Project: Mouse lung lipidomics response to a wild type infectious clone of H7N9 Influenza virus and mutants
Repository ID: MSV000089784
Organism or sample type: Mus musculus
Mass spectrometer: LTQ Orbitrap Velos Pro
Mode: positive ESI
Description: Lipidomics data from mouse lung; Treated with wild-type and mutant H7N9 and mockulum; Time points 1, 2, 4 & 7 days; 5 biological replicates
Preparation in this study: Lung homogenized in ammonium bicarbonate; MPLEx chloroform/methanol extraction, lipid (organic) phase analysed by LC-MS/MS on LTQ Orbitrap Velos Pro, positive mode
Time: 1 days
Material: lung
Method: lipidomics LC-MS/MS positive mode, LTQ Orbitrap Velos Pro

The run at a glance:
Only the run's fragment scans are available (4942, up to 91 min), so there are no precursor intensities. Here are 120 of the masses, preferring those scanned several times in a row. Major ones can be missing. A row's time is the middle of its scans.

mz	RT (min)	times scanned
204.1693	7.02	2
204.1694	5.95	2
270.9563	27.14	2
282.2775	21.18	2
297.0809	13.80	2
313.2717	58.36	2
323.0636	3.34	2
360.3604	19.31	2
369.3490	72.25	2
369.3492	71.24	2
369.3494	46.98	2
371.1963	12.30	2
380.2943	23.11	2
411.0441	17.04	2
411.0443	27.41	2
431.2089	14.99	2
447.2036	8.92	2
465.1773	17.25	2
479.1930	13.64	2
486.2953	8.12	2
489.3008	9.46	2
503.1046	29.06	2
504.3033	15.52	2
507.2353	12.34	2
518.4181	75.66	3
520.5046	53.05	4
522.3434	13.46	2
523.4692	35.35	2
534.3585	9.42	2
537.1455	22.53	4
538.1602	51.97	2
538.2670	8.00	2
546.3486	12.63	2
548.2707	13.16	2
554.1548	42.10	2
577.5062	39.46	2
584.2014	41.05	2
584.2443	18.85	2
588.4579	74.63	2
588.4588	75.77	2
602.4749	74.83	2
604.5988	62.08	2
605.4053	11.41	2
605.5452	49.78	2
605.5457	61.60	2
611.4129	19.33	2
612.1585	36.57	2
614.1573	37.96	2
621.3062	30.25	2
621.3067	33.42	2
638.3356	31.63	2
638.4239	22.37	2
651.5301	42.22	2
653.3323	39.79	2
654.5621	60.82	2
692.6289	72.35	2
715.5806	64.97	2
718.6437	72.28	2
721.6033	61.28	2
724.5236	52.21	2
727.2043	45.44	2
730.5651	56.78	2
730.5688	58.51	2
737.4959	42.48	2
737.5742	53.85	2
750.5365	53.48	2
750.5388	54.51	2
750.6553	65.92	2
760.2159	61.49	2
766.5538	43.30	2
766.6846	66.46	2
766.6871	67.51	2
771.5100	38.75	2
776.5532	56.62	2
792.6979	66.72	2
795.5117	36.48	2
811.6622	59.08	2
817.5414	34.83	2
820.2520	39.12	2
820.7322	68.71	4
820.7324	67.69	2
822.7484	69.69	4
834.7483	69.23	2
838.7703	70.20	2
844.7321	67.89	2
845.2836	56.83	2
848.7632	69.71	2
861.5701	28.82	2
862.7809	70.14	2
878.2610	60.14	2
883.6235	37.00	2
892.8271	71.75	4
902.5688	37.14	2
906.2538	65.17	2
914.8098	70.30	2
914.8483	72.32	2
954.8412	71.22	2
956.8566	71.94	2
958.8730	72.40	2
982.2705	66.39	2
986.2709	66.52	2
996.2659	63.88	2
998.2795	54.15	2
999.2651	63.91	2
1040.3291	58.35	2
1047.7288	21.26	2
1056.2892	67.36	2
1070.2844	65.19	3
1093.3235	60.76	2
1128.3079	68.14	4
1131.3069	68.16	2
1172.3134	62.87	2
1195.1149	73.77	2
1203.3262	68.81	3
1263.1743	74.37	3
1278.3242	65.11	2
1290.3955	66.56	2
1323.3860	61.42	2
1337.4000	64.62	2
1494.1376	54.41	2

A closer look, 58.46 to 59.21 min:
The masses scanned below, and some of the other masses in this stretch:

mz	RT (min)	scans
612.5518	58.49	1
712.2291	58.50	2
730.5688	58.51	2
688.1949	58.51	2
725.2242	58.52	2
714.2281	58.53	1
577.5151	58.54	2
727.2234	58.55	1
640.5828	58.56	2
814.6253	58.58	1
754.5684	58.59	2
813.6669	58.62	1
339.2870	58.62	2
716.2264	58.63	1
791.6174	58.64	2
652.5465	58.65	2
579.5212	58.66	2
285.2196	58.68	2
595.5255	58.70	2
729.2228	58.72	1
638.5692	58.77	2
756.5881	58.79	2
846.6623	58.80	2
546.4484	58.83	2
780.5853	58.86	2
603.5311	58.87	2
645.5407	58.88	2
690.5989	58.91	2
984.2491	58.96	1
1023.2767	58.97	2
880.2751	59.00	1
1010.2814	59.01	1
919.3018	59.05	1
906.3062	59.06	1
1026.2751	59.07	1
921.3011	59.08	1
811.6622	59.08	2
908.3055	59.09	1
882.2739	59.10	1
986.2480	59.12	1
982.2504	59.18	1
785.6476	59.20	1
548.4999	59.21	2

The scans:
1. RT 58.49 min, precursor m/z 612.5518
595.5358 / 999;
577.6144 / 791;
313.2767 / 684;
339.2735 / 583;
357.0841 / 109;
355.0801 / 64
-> Ion formula probably C37H74NO5+. Some main peaks are unassigned, so the spectrum may be mixed.

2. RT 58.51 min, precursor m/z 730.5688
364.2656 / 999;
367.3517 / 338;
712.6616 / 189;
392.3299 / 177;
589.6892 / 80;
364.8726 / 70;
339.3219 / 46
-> Ion formula probably C41H81NO7P+. A better scan would help confirm this.

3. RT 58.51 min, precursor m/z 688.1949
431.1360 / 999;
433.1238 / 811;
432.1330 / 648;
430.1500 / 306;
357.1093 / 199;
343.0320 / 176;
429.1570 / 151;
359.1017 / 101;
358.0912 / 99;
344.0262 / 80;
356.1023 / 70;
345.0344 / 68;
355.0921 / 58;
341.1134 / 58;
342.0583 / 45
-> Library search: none. Formula candidates: C34H35NNaO13+, score 0.17.

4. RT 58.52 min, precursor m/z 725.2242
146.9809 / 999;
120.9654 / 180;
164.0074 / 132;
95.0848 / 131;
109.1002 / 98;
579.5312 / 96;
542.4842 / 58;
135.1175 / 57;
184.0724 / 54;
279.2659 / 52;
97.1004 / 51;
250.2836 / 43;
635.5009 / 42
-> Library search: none. No confident formula. Small ions: 109.1002 C8H13+, 97.1004 C7H13+, 95.0848 C7H11+.

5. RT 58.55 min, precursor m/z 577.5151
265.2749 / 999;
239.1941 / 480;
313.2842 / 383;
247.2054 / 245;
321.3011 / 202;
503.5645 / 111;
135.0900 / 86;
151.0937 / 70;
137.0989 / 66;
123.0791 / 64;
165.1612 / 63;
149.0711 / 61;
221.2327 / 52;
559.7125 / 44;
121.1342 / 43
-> Ion formula C37H69O4+; adduct and structure open. A better scan would help confirm this.

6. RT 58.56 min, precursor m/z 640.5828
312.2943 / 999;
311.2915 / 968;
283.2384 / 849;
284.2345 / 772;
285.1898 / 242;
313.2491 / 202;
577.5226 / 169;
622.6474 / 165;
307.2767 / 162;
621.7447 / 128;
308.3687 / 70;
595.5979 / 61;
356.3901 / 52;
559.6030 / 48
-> Ion formula probably C39H78NO5+.

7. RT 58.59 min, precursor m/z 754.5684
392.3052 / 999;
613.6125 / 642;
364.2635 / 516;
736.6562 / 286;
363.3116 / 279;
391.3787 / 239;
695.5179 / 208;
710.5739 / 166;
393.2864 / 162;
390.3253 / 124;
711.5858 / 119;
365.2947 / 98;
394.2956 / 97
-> Ion formula probably C43H81NO7P+.
Peaks: m/z 393.2864 C23H39NO4+•; m/z 363.3116 C23H41NO2+•

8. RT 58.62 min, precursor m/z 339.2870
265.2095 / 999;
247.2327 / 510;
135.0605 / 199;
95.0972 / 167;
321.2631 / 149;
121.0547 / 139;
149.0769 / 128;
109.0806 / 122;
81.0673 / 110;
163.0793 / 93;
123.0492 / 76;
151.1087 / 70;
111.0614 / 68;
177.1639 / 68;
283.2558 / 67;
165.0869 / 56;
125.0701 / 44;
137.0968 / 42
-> Ion formula C21H39O3+; adduct and structure open. A better scan would help confirm this. Some main peaks are unassigned, so the spectrum may be mixed.

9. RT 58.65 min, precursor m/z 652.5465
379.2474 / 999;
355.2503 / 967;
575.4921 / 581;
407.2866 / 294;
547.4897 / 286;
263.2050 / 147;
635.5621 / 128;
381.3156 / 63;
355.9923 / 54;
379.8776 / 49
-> Ion formula probably C39H74NO6+.

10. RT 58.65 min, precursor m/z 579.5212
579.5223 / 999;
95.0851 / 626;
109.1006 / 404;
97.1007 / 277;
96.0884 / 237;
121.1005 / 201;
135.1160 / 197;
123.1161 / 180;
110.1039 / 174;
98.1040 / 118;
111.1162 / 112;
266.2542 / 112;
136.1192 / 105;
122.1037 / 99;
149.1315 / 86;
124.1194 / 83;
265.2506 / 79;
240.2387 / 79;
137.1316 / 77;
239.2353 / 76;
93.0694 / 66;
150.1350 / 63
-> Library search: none. Formula candidates: C39H67N2O+, score 0.10. Small ions: 149.1315 C11H17+, 137.1316 C10H17+, 135.1160 C10H15+, 123.1161 C9H15+, 121.1005 C9H13+, 111.1162 C8H15+, 109.1006 C8H13+, 97.1007 C7H13+, 95.0851 C7H11+, 93.0694 C7H9+.

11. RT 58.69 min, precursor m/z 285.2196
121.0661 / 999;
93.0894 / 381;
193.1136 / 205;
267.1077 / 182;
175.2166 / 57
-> Ion formula C20H29O+; adduct and structure open. A better scan would help confirm this.

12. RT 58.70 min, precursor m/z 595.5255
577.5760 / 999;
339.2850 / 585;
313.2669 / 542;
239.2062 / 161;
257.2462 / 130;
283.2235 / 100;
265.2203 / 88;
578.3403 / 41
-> Ion formula probably C37H71O5+. Some main peaks are unassigned, so the spectrum may be mixed.

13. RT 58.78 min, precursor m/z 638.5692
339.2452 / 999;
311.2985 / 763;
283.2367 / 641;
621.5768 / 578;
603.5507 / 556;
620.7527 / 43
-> Ion formula C39H76NO5+; adduct and structure open. A better scan would help confirm this. Some main peaks are unassigned, so the spectrum may be mixed.

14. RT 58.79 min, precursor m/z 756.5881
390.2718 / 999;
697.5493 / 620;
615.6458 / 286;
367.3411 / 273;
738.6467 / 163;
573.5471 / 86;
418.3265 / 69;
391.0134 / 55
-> Ion formula C43H83NO7P+; adduct and structure open. A better scan would help confirm this.

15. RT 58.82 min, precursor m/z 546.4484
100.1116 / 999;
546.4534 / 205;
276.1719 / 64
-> Ion formula probably C34H60NO4+.
Peaks: m/z 546.4534 C34H60NO4+ precursor; m/z 100.1116 C6H14N+

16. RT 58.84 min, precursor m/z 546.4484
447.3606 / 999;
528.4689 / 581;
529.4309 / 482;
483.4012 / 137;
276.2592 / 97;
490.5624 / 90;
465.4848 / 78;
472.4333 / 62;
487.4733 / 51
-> Ion formula probably C34H60NO4+.

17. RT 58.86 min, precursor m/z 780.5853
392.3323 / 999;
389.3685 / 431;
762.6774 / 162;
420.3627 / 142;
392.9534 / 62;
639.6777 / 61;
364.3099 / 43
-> Ion formula probably C45H83NO7P+.

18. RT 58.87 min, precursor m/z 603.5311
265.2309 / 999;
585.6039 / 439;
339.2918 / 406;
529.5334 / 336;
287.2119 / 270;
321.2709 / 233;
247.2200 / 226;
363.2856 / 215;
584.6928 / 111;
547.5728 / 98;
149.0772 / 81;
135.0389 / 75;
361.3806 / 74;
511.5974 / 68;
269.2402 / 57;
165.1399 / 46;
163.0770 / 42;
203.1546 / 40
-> Ion formula probably C39H71O4+. Some main peaks are unassigned, so the spectrum may be mixed.

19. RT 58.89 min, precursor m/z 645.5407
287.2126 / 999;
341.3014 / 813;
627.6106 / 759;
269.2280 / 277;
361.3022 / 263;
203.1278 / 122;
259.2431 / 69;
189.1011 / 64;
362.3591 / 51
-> Ion formula probably C41H73O5+.

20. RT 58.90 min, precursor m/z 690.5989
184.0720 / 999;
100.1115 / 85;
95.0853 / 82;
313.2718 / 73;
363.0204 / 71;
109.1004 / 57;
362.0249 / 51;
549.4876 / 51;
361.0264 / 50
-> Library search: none. No confident formula. Small ions: 109.1004 C8H13+, 100.1115 C6H14N+, 95.0853 C7H11+.

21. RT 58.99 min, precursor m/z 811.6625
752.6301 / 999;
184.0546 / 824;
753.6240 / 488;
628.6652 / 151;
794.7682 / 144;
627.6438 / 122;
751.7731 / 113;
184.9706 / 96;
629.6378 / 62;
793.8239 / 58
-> Likely the lipid SM 42:3;O2 (C47H91N2O6P, [M+H]+). A better scan would help confirm this.
Peaks: m/z 753.6240 C44H86N2O5P+; m/z 752.6301 C45H87NO5P+

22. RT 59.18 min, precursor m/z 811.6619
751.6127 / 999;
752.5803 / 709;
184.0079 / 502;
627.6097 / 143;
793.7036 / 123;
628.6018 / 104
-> Ion formula probably C47H92N2O6P+. Another ion of the same compound would help confirm this.

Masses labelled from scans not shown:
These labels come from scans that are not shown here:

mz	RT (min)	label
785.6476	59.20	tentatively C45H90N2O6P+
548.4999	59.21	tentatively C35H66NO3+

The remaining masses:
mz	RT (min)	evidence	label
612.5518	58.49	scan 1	tentatively C37H74NO5+ (the spectrum may be mixed)
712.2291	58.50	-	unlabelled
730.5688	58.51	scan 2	tentatively C41H81NO7P+
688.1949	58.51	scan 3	unlabelled
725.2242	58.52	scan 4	unlabelled
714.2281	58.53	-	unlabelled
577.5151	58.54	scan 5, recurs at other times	probably C37H69O4+ (perhaps background, or a peak's tail)
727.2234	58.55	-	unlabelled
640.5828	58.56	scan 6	tentatively C39H78NO5+
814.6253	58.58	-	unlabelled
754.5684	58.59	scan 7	tentatively C43H81NO7P+
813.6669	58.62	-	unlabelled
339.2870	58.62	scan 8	probably C21H39O3+ (the spectrum may be mixed)
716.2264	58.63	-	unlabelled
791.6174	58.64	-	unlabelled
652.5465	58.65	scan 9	tentatively C39H74NO6+
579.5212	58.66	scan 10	unlabelled
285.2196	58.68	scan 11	probably C20H29O+
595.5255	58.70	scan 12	tentatively C37H71O5+ (the spectrum may be mixed)
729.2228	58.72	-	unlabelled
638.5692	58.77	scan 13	probably C39H76NO5+ (the spectrum may be mixed)
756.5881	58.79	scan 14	probably C43H83NO7P+
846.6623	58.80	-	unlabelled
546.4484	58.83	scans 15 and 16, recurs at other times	tentatively C34H60NO4+ (perhaps background, or a peak's tail)
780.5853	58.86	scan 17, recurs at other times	tentatively C45H83NO7P+ (perhaps background, or a peak's tail)
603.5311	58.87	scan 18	tentatively C39H71O4+ (the spectrum may be mixed)
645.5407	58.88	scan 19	tentatively C41H73O5+
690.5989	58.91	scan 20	unlabelled
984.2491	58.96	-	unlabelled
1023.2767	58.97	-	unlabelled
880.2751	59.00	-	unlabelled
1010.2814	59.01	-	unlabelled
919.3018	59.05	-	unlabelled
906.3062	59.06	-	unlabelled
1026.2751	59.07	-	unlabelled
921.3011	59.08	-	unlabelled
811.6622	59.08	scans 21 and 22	likely SM 42:3;O2, C47H91N2O6P [M+H]+
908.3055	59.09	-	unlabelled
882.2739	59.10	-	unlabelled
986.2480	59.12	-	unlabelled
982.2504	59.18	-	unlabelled